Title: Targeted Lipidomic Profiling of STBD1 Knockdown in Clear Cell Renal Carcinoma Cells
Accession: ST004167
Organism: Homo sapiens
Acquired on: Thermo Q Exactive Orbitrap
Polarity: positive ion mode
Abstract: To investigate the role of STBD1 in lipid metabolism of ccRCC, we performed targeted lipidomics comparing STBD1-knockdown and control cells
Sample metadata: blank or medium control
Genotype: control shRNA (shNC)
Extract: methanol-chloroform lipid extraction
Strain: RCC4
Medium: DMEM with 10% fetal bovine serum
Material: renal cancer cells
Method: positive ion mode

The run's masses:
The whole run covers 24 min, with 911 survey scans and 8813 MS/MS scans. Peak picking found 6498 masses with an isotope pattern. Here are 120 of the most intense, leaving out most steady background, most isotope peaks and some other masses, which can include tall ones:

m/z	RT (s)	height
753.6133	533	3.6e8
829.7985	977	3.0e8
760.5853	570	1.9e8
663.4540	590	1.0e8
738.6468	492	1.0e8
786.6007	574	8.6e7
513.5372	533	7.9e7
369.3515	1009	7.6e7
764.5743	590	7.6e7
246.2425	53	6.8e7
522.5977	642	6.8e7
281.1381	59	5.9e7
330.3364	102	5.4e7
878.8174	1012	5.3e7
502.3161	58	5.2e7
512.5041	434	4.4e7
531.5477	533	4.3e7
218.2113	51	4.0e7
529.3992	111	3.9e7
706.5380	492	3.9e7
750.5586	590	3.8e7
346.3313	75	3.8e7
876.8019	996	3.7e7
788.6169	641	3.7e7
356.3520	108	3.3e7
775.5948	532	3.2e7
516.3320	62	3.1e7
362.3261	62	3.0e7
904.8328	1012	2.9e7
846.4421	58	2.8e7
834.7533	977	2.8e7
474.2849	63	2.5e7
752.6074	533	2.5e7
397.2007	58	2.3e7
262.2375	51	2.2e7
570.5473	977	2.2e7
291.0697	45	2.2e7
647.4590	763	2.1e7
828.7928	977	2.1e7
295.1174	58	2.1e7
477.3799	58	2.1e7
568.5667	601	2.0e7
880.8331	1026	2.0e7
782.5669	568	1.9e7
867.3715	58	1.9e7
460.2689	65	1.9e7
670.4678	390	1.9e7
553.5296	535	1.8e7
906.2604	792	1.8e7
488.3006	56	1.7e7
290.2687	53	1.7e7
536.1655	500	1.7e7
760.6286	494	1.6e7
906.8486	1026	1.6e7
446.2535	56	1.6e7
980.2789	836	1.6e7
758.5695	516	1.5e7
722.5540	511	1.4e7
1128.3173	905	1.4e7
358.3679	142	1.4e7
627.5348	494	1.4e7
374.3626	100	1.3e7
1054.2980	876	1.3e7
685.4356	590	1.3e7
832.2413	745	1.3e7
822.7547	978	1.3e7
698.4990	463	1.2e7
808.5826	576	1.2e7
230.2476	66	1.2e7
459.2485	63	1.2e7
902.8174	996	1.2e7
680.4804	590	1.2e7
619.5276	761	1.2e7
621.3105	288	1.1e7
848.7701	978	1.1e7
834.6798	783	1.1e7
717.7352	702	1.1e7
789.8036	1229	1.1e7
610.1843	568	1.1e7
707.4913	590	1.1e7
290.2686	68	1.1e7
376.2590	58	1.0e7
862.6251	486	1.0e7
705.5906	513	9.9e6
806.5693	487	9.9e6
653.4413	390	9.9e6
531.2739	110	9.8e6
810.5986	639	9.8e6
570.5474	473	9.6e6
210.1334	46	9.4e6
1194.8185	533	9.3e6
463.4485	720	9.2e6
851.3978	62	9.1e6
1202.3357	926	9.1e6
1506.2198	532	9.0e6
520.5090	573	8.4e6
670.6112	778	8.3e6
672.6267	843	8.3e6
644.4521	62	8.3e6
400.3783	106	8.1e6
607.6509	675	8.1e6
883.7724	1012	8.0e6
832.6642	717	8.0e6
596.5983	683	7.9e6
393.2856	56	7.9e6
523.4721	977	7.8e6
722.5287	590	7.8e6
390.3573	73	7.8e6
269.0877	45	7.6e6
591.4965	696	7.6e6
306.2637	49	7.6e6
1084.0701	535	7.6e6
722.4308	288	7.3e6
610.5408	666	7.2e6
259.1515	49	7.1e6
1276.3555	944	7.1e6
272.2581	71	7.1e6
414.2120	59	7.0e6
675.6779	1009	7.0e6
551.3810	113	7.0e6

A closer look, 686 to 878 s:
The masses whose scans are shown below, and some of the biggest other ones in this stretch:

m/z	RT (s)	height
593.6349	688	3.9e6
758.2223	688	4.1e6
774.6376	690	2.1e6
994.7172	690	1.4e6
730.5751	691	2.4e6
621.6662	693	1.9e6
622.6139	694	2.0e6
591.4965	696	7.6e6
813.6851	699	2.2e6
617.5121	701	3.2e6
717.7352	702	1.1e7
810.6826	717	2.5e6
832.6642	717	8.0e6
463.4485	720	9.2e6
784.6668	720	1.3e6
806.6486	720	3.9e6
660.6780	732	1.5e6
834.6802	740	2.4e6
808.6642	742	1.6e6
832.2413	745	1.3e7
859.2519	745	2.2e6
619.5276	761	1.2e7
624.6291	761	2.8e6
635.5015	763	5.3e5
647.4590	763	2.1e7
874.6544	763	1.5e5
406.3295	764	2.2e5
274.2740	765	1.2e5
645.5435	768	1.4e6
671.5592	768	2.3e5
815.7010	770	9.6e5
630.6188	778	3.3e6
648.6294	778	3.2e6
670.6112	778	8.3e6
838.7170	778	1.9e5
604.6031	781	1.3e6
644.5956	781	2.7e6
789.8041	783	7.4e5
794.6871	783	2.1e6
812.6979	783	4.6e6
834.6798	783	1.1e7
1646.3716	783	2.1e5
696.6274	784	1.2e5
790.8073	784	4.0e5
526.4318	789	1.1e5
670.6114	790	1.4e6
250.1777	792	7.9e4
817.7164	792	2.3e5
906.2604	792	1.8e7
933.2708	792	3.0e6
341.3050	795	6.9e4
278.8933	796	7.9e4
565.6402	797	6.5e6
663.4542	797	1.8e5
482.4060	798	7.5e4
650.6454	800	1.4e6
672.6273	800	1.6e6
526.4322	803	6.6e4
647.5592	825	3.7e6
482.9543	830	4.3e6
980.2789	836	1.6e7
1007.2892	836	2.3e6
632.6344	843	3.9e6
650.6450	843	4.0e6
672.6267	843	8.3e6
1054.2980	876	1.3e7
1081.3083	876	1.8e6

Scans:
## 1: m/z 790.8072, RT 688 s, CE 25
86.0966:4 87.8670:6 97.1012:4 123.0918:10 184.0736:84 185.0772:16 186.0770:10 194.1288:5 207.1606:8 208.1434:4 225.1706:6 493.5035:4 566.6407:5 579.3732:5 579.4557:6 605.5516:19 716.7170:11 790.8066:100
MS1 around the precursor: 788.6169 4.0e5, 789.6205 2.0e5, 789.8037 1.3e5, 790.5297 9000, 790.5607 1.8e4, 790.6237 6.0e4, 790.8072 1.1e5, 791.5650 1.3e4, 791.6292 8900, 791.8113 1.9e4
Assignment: By mass alone: 123.0918 C7H11N2+, 86.0966 C5H12N+.

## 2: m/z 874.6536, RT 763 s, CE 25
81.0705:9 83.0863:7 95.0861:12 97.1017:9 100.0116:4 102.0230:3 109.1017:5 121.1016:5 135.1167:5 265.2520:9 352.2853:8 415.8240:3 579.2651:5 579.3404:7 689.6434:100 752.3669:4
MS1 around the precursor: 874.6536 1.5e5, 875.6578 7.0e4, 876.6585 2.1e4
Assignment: Tentative composition C48H93NO10P+. Another ion of the same compound would help confirm this.

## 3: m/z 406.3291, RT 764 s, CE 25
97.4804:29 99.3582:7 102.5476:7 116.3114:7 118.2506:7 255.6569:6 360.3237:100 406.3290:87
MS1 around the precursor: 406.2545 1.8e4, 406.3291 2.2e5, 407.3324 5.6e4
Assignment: Tentative composition C23H45NNaO3+. A better scan would help confirm this.

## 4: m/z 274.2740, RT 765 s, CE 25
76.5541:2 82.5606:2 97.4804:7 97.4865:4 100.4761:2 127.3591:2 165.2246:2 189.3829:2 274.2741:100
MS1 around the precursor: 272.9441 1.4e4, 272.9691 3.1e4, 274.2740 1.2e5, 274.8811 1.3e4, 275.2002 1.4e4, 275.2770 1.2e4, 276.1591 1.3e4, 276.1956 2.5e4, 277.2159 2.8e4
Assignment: Tentative composition C16H36NO2+. A better scan would help confirm this.

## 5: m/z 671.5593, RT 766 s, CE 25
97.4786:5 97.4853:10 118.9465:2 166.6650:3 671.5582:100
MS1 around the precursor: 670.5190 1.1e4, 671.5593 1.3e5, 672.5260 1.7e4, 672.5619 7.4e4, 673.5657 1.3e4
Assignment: Ion formula C41H76NaO5+; adduct and structure open. A better scan would help confirm this.

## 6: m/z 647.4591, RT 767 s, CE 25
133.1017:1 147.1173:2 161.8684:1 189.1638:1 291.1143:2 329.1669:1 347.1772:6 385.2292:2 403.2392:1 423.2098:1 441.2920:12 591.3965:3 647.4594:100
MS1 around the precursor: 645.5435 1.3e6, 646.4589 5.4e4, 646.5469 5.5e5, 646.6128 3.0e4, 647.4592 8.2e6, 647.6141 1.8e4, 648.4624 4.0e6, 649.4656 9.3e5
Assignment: Ion formula C42H64O3P+; adduct and structure open.

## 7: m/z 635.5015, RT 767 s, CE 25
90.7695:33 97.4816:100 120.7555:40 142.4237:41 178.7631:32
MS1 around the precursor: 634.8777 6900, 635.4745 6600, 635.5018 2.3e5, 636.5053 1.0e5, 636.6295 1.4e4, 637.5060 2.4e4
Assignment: Tentative composition C37H72KO5+. Another ion of the same compound would help confirm this. Much of the strong signal is not assigned to this ion.

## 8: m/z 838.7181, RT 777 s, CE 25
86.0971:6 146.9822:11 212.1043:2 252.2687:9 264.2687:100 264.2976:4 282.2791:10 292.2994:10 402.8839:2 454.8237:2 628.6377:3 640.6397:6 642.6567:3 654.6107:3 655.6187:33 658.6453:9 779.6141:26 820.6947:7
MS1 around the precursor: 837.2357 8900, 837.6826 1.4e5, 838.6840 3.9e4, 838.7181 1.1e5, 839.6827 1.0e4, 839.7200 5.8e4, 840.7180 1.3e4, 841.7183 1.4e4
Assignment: Ion formula C50H96NO8+; adduct and structure open.

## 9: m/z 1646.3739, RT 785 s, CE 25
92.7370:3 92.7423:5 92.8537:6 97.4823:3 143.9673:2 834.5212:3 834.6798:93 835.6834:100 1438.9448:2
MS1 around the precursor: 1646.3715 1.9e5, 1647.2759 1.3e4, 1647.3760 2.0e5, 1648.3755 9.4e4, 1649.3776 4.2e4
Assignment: Tentative composition C96H186N2NaO16+. Another ion of the same compound would help confirm this. Much of the strong signal is not assigned to this ion.

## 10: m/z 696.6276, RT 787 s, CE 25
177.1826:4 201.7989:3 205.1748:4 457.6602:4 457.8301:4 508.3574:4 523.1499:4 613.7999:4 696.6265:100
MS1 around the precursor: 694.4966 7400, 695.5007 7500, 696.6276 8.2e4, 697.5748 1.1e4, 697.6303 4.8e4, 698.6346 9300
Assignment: Tentative composition C44H83NNaO3+. Another ion of the same compound would help confirm this.

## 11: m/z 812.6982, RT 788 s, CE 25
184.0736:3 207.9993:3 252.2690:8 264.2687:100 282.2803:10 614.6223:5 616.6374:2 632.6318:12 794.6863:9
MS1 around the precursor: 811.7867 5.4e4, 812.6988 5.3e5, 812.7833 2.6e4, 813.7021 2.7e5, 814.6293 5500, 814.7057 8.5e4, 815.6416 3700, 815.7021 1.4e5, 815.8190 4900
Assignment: Lipid: HexCer 18:1;O2/24:0 (C48H93NO8, [M+H]+).
Fragment ions:
252.2690 = C17H34N+
282.2803 = C18H36NO+

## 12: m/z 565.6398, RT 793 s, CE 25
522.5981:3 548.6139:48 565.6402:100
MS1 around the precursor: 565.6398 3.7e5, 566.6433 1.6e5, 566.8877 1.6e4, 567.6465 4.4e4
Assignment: Ion formula C38H81N2+; adduct and structure open.
Fragment ions:
548.6139 = C38H78N+ (loss of NH3)
565.6402 = C38H81N2+ (precursor)
Possible structures for C38H80N2 [M+H]+ (probability):
N',N'-dioctadecylethane-1,2-diamine, CCCCCCCCCCCCCCCCCCN(CCN)CCCCCCCCCCCCCCCCCC (0.12)
not listed (0.88)

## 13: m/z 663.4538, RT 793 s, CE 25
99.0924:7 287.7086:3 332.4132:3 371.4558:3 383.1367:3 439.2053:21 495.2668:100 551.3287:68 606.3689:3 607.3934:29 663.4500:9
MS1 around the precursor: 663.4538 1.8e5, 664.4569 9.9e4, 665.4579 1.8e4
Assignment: Tris(2,4-di-tert-butylphenyl)phosphate, C42H63O4P, [M+H]+, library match (level 2). SMILES CC(C)(C)c1ccc(OP(=O)(Oc2ccc(C(C)(C)C)cc2C(C)(C)C)Oc2ccc(C(C)(C)C)cc2C(C)(C)C)c(C(C)(C)C)c1.
Fragment ions:
439.2053 = C26H32O4P+
495.2668 = C30H40O4P+
607.3934 = C38H56O4P+ (loss of C4H8)
663.4500 = C42H64O4P+ (precursor)

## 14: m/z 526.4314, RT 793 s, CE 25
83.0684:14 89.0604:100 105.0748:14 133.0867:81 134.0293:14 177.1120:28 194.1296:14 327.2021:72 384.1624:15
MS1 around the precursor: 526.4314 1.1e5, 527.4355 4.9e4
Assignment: C27H60NO8+; most likely C27H56O8 as [M+NH4]+. No structure assigned.
Fragment ions:
327.2021 = C14H31O8+
Possible structures for C27H56O8 [M+NH4]+ (probability):
CCCCCCCCCCCCCOCCOCCOCCOCCOCCOCCOCCO (0.19)
CCCCCCCCCCCC(C)OCCOCCOCCOCCOCCOCCOCCO (in silico) (0.10)
not listed (0.71)

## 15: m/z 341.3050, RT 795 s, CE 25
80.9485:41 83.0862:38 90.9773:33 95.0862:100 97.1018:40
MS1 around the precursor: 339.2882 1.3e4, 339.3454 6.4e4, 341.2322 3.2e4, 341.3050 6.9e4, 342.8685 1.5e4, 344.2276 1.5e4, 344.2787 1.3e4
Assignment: Ion formula C21H41O3+; adduct and structure open.
Fragment ions:
83.0862 = C6H11+
95.0862 = C7H11+
97.1018 = C7H13+

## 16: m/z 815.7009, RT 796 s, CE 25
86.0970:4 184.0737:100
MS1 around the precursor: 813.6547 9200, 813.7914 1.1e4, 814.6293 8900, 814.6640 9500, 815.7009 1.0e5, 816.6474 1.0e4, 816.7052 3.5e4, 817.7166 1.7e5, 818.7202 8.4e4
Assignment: Fragments are those of a sphingomyelin. Mass fits SM 42:1;O2, C47H95N2O6P, as [M+H]+.
Fragment ions:
86.0970 = C5H12N+
184.0737 = C5H15NO4P+

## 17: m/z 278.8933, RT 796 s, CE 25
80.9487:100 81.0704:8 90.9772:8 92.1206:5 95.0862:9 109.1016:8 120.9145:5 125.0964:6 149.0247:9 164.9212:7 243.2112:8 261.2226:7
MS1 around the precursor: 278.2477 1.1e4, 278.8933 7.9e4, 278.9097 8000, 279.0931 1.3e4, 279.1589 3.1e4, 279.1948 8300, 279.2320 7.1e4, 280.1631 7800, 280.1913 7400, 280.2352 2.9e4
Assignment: No annotation. The spectrum may be mixed.

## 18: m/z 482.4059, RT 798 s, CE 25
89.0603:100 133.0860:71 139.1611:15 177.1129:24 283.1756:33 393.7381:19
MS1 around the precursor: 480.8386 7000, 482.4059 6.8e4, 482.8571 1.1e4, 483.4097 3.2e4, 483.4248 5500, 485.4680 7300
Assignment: C25H56NO7+; most likely C25H52O7 as [M+NH4]+. No structure assigned. Class: Organooxygen compounds.
Fragment ions:
283.1756 = C12H27O7+
Possible structures for C25H52O7 [M+NH4]+ (probability):
CCCCCCCCCCCCCOCCOCCOCCOCCOCCOCCO (0.28)
CCCCCCCCCCCC(C)OCCOCCOCCOCCOCCOCCO (in silico) (0.06)
not listed (0.66)

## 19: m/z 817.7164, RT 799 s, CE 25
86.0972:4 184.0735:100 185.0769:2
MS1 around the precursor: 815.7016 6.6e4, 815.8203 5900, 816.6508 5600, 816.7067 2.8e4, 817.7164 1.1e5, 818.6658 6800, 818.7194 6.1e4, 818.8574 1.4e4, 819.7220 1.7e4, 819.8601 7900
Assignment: [M+H]+ of SM 42:0;O2, C47H97N2O6P (rule-based lipid annotation).
Fragment ions:
184.0735 = C5H15NO4P+

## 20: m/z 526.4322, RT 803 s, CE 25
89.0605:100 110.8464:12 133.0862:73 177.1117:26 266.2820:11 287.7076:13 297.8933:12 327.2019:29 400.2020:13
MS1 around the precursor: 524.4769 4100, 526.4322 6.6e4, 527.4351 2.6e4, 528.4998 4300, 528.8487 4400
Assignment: C27H60NO8+; most likely C27H56O8 as [M+NH4]+. No structure assigned.
Possible structures for C27H56O8 [M+NH4]+ (probability):
CCCCCCCCCCCCCOCCOCCOCCOCCOCCOCCOCCO (0.19)
CCCCCCCCCCCC(C)OCCOCCOCCOCCOCCOCCOCCO (in silico) (0.10)
not listed (0.71)

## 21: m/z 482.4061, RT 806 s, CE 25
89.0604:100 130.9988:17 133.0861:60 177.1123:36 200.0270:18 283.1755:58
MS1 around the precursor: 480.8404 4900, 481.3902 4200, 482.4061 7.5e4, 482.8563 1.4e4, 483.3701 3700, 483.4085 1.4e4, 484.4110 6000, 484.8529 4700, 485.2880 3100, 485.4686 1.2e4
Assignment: C25H56NO7+; most likely C25H52O7 as [M+NH4]+. No structure assigned.
Possible structures for C25H52O7 [M+NH4]+ (probability):
CCCCCCCCCCCCCOCCOCCOCCOCCOCCOCCO (0.28)
CCCCCCCCCCCC(C)OCCOCCOCCOCCOCCOCCO (in silico) (0.06)
not listed (0.66)

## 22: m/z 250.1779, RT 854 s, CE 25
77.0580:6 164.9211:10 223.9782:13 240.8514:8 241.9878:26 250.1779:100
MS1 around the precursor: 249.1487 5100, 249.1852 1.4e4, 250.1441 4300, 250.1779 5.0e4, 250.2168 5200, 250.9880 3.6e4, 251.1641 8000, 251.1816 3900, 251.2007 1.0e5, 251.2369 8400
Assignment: Reads as inorganic or metal-containing ion.

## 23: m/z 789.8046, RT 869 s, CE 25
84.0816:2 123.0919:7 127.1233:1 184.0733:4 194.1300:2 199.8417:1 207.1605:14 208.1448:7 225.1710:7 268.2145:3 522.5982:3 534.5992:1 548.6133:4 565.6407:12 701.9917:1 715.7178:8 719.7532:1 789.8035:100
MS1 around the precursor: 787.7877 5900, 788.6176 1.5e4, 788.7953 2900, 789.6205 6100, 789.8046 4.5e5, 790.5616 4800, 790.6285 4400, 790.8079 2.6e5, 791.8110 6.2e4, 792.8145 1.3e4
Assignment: By mass alone: 127.1233 C7H15N2+, 123.0919 C7H11N2+, 84.0816 C5H10N+.

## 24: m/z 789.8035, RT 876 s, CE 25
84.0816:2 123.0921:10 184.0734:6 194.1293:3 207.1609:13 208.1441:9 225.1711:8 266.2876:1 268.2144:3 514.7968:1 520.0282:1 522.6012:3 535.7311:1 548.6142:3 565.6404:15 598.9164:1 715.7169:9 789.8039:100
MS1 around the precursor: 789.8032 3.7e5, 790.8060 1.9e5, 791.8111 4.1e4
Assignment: By mass alone: 123.0921 C7H11N2+, 84.0816 C5H10N+.

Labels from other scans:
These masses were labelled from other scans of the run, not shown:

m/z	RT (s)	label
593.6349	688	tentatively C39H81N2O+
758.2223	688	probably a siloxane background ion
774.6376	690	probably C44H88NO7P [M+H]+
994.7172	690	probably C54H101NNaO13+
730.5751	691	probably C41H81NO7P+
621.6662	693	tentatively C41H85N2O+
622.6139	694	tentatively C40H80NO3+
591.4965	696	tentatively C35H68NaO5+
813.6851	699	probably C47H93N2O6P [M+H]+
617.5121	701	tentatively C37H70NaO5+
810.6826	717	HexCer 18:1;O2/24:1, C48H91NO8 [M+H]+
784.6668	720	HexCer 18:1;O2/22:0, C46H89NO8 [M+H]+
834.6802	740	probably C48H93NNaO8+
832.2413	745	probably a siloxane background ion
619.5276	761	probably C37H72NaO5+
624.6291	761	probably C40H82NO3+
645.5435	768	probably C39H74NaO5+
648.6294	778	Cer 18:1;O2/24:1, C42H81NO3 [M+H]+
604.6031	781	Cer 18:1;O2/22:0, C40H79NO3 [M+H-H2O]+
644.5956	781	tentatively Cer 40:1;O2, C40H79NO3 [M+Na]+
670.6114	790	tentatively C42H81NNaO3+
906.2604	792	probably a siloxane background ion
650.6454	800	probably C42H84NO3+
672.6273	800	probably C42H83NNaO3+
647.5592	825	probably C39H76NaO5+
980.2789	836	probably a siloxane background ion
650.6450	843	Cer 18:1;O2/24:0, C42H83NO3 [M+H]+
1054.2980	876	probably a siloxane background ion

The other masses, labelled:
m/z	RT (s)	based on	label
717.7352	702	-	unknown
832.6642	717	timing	probably [M+Na]+ of the molecule that gives 810.6826 (HexCer 18:1;O2/24:1)
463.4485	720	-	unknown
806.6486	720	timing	probably [M+Na]+ of the molecule that gives 784.6668 (HexCer 18:1;O2/22:0)
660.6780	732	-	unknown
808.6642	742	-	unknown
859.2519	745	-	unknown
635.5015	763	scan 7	tentatively C37H72KO5+ (the spectrum may be mixed)
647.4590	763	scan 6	probably C42H64O3P+
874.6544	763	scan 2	tentatively C48H93NO10P+
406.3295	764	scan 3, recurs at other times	tentatively C23H45NNaO3+ (perhaps background, or a peak's tail)
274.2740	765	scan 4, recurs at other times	tentatively C16H36NO2+ (perhaps background, or a peak's tail)
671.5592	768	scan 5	probably C41H76NaO5+
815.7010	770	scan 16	SM 42:1;O2, C47H95N2O6P [M+H]+
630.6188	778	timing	probably [M+H-H2O]+ of the molecule that gives 648.6294 (Cer 18:1;O2/24:1)
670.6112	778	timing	probably [M+Na]+ of the molecule that gives 648.6294 (Cer 18:1;O2/24:1)
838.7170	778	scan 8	probably C50H96NO8+
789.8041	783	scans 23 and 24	unknown
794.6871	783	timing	probably [M+H-H2O]+ of the molecule that gives 812.6979 (HexCer 18:1;O2/24:0)
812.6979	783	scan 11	HexCer 18:1;O2/24:0, C48H93NO8 [M+H]+
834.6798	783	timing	probably [M+Na]+ of the molecule that gives 812.6979 (HexCer 18:1;O2/24:0)
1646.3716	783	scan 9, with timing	probably [2M+Na]+ of the molecule that gives 812.6979 (HexCer 18:1;O2/24:0)
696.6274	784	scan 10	tentatively C44H83NNaO3+
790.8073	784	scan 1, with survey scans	probably an isotope peak of 789.8041
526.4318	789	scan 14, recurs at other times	probably C27H56O8 [M+NH4]+ (perhaps background, or a peak's tail)
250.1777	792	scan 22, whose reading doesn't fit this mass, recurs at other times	unknown (perhaps background, or a peak's tail)
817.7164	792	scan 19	SM 42:0;O2, C47H97N2O6P [M+H]+
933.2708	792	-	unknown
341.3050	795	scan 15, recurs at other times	C21H41O3+ (perhaps background, or a peak's tail)
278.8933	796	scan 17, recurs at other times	unknown (perhaps background, or a peak's tail)
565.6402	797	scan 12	C38H81N2+
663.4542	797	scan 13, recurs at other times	putatively Tris(2,4-di-tert-butylphenyl)phosphate, C42H63O4P [M+H]+, usually a lab contaminant (perhaps background, or a peak's tail)
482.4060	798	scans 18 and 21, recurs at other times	probably C25H52O7 [M+NH4]+ (perhaps background, or a peak's tail)
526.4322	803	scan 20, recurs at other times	probably C27H56O8 [M+NH4]+ (perhaps background, or a peak's tail)
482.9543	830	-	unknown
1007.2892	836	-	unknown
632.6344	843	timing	probably [M+H-H2O]+ of the molecule that gives 650.6450 (Cer 18:1;O2/24:0)
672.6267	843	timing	probably [M+Na]+ of the molecule that gives 650.6450 (Cer 18:1;O2/24:0)
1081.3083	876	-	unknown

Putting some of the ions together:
- At 717 s, 2 masses probably come from one molecule, HexCer 18:1;O2/24:1 (C48H91NO8): 810.6826 [M+H]+ and 832.6642 [M+Na]+.
- At 720 s, 2 masses probably come from one molecule, HexCer 18:1;O2/22:0 (C46H89NO8): 784.6668 [M+H]+ and 806.6486 [M+Na]+.
- At 778 s, 3 masses probably come from one molecule, Cer 18:1;O2/24:1 (C42H81NO3): 648.6294 [M+H]+, 670.6112 [M+Na]+ and 630.6188 [M+H-H2O]+.
- At 783 s, 4 masses probably come from one molecule, HexCer 18:1;O2/24:0 (C48H93NO8): 812.6979 [M+H]+, 834.6798 [M+Na]+, 794.6871 [M+H-H2O]+ and 1646.3716 [2M+Na]+.
- At 843 s, 3 masses probably come from one molecule, Cer 18:1;O2/24:0 (C42H83NO3): 650.6450 [M+H]+, 672.6267 [M+Na]+ and 632.6344 [M+H-H2O]+.